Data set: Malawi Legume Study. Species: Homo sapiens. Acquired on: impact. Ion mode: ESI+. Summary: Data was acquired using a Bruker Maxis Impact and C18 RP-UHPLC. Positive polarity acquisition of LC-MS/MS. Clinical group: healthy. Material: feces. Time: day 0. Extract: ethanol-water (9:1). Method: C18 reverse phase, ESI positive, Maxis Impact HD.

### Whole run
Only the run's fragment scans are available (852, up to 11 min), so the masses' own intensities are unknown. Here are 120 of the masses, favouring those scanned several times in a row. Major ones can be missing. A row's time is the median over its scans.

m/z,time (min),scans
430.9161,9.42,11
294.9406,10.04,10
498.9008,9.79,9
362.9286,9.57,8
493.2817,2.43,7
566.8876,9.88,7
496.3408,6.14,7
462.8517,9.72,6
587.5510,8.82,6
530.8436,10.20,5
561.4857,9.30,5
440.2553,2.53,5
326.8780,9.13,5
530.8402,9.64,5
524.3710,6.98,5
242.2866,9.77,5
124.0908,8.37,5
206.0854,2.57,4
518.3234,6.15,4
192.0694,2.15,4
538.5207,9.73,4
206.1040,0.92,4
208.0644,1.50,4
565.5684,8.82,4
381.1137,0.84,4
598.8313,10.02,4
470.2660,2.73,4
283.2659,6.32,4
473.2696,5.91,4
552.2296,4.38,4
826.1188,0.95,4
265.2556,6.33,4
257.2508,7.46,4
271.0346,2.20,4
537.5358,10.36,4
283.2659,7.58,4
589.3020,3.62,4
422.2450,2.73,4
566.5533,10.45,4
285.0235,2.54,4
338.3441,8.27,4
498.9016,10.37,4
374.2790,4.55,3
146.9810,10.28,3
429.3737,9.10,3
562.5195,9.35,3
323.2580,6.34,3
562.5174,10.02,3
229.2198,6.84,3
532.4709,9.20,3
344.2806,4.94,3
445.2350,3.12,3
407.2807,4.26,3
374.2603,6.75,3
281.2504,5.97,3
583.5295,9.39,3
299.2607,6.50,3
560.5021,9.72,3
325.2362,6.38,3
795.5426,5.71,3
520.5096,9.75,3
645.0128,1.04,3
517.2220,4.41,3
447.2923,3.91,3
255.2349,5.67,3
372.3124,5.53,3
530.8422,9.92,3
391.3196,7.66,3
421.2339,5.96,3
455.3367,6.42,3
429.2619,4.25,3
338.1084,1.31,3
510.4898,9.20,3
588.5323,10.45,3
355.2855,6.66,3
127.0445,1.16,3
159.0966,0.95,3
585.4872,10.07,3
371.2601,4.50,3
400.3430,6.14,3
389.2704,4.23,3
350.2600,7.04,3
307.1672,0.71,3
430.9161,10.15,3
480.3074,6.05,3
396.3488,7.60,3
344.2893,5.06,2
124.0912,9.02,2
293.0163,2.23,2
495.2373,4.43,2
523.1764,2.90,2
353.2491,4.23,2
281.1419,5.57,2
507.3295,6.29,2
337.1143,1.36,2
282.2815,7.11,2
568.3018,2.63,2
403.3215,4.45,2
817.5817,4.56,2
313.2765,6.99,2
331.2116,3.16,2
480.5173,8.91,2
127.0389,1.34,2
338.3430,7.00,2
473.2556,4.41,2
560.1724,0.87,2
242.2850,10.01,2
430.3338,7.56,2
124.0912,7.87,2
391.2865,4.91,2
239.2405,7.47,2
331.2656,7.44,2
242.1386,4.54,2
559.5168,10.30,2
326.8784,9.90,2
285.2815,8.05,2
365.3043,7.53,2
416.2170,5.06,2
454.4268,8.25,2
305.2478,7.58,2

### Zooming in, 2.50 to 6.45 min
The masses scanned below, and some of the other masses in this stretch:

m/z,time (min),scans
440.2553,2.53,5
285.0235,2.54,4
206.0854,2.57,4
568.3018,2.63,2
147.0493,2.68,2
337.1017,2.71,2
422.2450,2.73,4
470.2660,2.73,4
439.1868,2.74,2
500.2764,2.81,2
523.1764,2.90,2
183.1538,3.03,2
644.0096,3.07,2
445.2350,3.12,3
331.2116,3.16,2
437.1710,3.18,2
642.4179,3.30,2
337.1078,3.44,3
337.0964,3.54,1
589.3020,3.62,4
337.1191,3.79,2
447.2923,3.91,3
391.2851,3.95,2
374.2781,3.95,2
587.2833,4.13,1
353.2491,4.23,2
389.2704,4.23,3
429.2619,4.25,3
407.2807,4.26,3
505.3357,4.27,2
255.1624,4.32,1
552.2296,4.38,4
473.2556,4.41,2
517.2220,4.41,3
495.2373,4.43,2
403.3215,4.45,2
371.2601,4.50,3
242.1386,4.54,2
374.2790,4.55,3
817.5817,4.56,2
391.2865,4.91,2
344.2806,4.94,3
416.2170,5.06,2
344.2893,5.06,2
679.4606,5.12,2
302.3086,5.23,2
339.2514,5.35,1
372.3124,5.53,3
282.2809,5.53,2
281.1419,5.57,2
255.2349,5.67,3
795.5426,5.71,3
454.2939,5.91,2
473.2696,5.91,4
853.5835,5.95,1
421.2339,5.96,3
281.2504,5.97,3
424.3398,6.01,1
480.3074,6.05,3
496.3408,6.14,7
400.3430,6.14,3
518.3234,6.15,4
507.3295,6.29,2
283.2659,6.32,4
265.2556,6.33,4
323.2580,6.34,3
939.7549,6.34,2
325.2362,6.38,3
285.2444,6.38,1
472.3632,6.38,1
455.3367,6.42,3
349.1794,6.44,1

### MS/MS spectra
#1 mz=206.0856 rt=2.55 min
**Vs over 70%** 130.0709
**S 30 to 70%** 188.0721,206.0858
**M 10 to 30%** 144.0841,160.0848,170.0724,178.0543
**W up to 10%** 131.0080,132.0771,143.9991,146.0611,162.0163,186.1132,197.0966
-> Best ion formula, uncertain: C8H16NO3S+. A better scan would help confirm this. Much of the strong signal is not assigned to this ion.

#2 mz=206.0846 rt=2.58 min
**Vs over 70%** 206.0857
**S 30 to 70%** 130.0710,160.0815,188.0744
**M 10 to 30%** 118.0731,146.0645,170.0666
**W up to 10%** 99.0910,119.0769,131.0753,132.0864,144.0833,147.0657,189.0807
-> Best ion formula, uncertain: C8H16NO3S+. A better scan would help confirm this.

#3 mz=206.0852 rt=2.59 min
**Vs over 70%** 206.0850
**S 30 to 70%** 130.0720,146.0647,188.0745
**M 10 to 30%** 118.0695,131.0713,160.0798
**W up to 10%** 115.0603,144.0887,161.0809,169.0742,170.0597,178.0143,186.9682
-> Likely formula C8H15NO3S ([M+H]+, ion C8H16NO3S+). A better scan would help confirm this. Estimated probability 0.73.
Fragment ions:
  m/z 118.0695 C5H12NS+ loss of C3H4O3
  m/z 131.0713 C6H11O3+ loss of C2H5NS
  m/z 146.0647 C6H12NOS+ loss of C2H4O2
  m/z 160.0798 C7H14NOS+ loss of CH2O2
  m/z 188.0745 C8H14NO2S+ loss of H2O
  m/z 206.0850 precursor

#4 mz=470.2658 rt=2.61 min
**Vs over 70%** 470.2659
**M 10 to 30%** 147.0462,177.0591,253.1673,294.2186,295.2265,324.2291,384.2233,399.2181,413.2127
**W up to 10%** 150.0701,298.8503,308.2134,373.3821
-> Best ion formula, uncertain: C26H36N3O5+. A better scan would help confirm this.

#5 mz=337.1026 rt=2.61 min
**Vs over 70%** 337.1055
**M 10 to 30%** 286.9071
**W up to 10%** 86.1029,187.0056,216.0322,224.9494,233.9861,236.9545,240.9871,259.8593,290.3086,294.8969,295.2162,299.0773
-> Best ion formula, uncertain: C18H18NaO5+. Another ion of the same compound would help confirm this.

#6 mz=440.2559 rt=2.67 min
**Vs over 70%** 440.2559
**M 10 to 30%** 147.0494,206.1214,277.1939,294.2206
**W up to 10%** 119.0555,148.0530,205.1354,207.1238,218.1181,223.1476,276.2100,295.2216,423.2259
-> The ion is C25H34N3O4+. A better scan would help confirm this.

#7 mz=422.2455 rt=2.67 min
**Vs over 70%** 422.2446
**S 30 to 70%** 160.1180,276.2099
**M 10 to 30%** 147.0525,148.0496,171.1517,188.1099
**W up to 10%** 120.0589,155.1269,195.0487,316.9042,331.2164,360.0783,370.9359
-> Best ion formula, uncertain: C25H32N3O3+. Another ion of the same compound would help confirm this.

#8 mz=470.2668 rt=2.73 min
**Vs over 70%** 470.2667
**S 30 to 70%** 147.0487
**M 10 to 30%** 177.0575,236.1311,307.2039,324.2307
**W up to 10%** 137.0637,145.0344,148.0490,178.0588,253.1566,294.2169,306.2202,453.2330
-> Likely formula C26H35N3O5 ([M+H]+, ion C26H36N3O5+). Estimated probability 0.91.
Fragment ions:
  m/z 253.1566 C13H21N2O3+
  m/z 294.2169 C16H28N3O2+ loss of C10H8O3
  m/z 470.2667 precursor

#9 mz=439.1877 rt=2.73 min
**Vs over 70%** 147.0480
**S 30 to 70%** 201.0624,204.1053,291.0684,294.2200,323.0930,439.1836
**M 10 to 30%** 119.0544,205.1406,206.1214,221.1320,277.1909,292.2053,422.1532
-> Best ion formula, uncertain: C24H27N2O6+. A better scan would help confirm this.

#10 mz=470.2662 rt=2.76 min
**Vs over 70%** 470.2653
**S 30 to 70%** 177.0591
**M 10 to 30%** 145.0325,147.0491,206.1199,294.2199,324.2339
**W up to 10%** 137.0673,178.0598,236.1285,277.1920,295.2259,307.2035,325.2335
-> Likely formula C26H35N3O5 ([M+H]+, ion C26H36N3O5+).

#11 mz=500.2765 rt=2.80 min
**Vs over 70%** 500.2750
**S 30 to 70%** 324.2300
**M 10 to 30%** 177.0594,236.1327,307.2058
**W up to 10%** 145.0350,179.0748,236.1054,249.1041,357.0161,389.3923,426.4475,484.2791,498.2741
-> Likely formula C27H37N3O6 ([M+H]+, ion C27H38N3O6+).

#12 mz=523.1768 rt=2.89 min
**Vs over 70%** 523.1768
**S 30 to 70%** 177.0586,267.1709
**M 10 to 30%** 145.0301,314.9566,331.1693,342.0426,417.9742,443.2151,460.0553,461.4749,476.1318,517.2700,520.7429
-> Best ion formula, uncertain: C25H31O12+. A better scan would help confirm this. Much of the strong signal is not assigned to this ion.

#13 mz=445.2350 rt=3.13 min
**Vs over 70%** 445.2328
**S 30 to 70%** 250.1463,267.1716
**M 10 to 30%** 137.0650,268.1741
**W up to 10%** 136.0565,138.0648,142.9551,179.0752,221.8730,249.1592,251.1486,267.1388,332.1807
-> Tentatively JBIR-94, COc1cc(CCC(=O)NCCCCNC(=O)CCc2ccc(O)c(OC)c2)ccc1O (C24H32N2O6, [M+H]+). Estimated probability 0.64. Class: Phenols.
Fragment ions:
  m/z 249.1592 C14H21N2O2+ loss of C10H12O4
  m/z 267.1716 C14H23N2O3+ loss of C10H10O3
  m/z 445.2328 precursor
Chance of each structure for C24H32N2O6 [M+H]+:
  0.64 JBIR-94, COc1cc(CCC(=O)NCCCCNC(=O)CCc2ccc(O)c(OC)c2)ccc1O
  0.36 other

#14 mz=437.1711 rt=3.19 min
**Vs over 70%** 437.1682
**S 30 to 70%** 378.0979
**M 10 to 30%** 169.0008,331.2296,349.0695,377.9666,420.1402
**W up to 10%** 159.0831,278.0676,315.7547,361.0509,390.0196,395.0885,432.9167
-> Best ion formula, uncertain: C24H25N2O6+. A better scan would help confirm this.

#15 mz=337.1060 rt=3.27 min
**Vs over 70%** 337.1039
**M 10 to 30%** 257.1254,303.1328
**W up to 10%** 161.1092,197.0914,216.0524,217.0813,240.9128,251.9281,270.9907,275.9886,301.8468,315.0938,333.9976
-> Best ion formula, uncertain: C18H18NaO5+. Another ion of the same compound would help confirm this.

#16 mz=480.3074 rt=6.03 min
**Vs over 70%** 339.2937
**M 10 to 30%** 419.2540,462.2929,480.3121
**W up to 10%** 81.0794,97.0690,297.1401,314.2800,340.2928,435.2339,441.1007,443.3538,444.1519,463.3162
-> The ion is C23H47NO7P+. Much of the strong signal is not assigned to this ion.

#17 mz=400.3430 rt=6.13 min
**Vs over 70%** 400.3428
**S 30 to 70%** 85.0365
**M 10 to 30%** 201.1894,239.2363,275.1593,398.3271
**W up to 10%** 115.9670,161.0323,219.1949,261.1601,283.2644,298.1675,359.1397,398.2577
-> Best ion formula, uncertain: C23H46NO4+.

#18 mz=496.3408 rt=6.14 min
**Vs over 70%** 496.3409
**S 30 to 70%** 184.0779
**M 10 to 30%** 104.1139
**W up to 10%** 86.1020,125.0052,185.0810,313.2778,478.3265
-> The ion is C24H51NO7P+. A better scan would help confirm this.

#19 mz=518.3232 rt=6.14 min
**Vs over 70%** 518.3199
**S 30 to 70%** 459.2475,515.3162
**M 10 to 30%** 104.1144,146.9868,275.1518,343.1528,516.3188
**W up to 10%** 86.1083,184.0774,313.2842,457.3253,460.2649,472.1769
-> A weak lead: LPC 16:0, C24H50NO7P, [M+Na]+.

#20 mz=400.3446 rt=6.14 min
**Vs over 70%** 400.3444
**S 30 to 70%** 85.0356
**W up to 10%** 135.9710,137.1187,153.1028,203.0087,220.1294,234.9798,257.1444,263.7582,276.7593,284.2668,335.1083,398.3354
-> The ion is C23H46NO4+. A better scan would help confirm this.

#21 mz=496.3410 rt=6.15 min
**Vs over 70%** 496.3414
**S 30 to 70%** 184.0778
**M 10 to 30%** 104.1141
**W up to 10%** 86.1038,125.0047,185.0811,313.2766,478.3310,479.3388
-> Appears at about the same time as scan 19, and the two masses fit one molecule, C24H50NO7P, as [M+Na]+ there and [M+H]+ here. That would make the ion C24H51NO7P+.

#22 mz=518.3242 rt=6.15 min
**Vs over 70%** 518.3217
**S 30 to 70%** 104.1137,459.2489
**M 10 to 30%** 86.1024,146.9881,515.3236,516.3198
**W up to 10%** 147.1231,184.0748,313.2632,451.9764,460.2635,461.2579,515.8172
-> A weak lead: LPC 16:0, C24H50NO7P, [M+Na]+.

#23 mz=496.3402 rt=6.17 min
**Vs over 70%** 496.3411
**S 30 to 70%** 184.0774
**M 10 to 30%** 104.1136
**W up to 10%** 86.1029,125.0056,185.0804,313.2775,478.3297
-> Elutes with scan 19, and together they fit one molecule, C24H50NO7P, as [M+Na]+ there and [M+H]+ here. The ion is then C24H51NO7P+.

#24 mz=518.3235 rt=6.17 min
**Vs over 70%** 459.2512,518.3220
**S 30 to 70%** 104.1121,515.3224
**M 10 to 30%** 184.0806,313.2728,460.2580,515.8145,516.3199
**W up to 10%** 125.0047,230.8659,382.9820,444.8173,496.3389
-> Probably LPC 16:0, C24H50NO7P, as [M+Na]+.

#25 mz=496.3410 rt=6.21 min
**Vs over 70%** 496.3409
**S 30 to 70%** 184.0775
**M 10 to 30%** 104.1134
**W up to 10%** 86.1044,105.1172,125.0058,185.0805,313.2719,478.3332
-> Elutes with scan 24, and the two masses fit one molecule, C24H50NO7P, as [M+Na]+ there and [M+H]+ here. The ion is then C24H51NO7P+.

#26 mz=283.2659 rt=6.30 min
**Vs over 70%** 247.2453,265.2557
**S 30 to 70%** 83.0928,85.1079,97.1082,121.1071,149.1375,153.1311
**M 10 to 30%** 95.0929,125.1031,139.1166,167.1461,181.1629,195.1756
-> The ion is C18H35O2+. A better scan would help confirm this. Much of the strong signal is not assigned to this ion.

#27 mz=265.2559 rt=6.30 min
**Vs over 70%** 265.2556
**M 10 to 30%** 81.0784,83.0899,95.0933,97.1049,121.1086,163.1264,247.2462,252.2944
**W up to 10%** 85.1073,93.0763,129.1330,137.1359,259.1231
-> Losses from the precursor: H2O to 247.2462.

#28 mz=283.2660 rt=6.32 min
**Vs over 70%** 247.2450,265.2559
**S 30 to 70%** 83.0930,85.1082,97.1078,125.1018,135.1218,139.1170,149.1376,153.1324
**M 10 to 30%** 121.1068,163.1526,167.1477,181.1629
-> The ion is C18H35O2+. A better scan would help confirm this. Much of the strong signal is not assigned to this ion.

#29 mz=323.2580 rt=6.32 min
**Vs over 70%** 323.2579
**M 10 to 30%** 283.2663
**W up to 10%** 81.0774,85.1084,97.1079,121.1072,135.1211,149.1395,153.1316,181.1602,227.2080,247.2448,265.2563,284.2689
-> Best ion formula, uncertain: C20H35O3+. A better scan would help confirm this.

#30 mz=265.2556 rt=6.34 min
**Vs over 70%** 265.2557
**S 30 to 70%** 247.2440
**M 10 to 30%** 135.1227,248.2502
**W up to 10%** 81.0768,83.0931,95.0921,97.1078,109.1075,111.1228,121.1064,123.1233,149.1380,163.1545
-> Losses from the precursor: H2O to 247.2440.

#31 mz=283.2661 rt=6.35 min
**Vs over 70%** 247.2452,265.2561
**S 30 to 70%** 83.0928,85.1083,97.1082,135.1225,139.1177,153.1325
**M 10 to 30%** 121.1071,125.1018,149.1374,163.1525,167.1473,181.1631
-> Losses from the precursor: H2O to 265.2561, 2 H2O to 247.2452.

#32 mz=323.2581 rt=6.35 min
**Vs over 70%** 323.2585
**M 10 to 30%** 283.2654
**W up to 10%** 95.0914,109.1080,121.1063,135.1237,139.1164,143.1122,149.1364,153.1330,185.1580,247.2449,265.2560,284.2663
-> Best ion formula, uncertain: C20H35O3+. A better scan would help confirm this.

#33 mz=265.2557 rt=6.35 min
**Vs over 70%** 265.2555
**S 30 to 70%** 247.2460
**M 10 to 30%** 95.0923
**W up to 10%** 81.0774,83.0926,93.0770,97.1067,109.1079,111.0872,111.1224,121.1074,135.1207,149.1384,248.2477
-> Losses from the precursor: H2O to 247.2460.

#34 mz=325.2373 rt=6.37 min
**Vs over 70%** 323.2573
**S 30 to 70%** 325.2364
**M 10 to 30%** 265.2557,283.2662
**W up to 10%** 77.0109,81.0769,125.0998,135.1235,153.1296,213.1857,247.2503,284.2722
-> The ion is C17H34NaO4+. Another ion of the same compound would help confirm this. Much of the strong signal is not assigned to this ion.

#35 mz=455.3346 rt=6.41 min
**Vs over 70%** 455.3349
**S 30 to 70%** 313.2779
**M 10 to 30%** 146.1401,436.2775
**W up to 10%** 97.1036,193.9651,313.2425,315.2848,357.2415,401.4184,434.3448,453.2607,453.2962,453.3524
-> Best ion formula, uncertain: C24H48NaO6+. A better scan would help confirm this.

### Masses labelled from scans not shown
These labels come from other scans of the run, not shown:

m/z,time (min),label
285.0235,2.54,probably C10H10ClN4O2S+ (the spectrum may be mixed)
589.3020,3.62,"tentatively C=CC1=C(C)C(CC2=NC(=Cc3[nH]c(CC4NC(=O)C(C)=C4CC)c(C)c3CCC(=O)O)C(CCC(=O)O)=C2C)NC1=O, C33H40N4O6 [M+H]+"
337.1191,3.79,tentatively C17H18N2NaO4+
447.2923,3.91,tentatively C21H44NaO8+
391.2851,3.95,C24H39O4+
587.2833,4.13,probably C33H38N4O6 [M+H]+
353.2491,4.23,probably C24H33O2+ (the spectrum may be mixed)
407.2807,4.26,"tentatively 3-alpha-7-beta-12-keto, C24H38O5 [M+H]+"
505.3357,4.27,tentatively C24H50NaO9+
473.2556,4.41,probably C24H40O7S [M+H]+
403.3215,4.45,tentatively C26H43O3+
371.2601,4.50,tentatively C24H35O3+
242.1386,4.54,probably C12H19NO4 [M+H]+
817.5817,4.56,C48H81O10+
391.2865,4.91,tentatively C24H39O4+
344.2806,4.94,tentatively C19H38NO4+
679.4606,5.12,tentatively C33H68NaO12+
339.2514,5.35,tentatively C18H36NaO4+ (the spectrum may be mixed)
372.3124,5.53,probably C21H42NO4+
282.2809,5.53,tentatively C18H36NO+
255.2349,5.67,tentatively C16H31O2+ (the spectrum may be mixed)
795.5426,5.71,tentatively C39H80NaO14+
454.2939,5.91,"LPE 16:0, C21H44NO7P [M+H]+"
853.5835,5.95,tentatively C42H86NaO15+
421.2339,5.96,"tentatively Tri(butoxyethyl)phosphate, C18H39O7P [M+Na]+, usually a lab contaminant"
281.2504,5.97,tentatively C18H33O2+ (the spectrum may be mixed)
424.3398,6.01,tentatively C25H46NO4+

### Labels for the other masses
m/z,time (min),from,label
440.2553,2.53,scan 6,probably C25H34N3O4+
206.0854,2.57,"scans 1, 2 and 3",probably C8H15NO3S [M+H]+
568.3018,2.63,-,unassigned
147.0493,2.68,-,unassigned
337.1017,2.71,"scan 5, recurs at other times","tentatively C18H18NaO5+ (perhaps background, or a peak's tail)"
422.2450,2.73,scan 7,tentatively C25H32N3O3+
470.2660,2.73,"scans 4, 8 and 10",probably C26H35N3O5 [M+H]+
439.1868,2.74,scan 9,tentatively C24H27N2O6+
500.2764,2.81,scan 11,probably C27H37N3O6 [M+H]+
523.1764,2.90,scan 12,tentatively C25H31O12+ (the spectrum may be mixed)
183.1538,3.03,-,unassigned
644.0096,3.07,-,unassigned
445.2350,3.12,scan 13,"tentatively JBIR-94, C24H32N2O6 [M+H]+"
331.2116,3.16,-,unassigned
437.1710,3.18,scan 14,tentatively C24H25N2O6+
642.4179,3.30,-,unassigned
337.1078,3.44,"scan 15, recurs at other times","tentatively C18H18NaO5+ (perhaps background, or a peak's tail)"
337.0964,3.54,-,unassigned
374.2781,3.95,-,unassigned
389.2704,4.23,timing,probably [M+H-H2O]+ of the molecule that gives 407.2807 (tentatively 3-alpha-7-beta-12-keto)
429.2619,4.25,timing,probably [M+Na]+ of the molecule that gives 407.2807 (tentatively 3-alpha-7-beta-12-keto)
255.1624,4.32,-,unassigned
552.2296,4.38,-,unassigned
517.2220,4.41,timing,probably [M+2Na-H]+ of the molecule that gives 473.2556 (C24H40O7S)
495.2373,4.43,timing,probably [M+Na]+ of the molecule that gives 473.2556 (C24H40O7S)
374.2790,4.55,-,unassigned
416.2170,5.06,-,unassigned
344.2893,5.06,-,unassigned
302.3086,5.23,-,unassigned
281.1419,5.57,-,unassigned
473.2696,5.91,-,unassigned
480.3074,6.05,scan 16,probably C23H47NO7P+ (the spectrum may be mixed)
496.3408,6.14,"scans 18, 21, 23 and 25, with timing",probably [M+H]+ of the molecule that gives 518.3234 (likely LPC 16:0)
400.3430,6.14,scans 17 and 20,tentatively C23H46NO4+
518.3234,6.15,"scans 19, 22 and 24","likely LPC 16:0, C24H50NO7P [M+Na]+"
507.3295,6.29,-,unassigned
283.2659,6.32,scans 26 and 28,probably C18H35O2+ (the spectrum may be mixed)
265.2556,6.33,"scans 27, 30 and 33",unassigned
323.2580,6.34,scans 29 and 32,tentatively C20H35O3+
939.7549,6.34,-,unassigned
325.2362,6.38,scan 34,probably C17H34NaO4+ (the spectrum may be mixed)
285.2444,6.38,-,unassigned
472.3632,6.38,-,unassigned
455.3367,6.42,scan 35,tentatively C24H48NaO6+
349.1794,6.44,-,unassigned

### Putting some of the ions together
- At 4.26 min, 3 masses probably come from one molecule, tentatively 3-alpha-7-beta-12-keto (C24H38O5): 407.2807 [M+H]+, 429.2619 [M+Na]+ and 389.2704 [M+H-H2O]+.
- At 4.41 min, 3 masses probably come from one molecule, C24H40O7S: 473.2556 [M+H]+, 495.2373 [M+Na]+ and 517.2220 [M+2Na-H]+.
- At 6.15 min, 2 masses probably come from one molecule, likely LPC 16:0 (C24H50NO7P): 518.3234 [M+Na]+ and 496.3408 [M+H]+.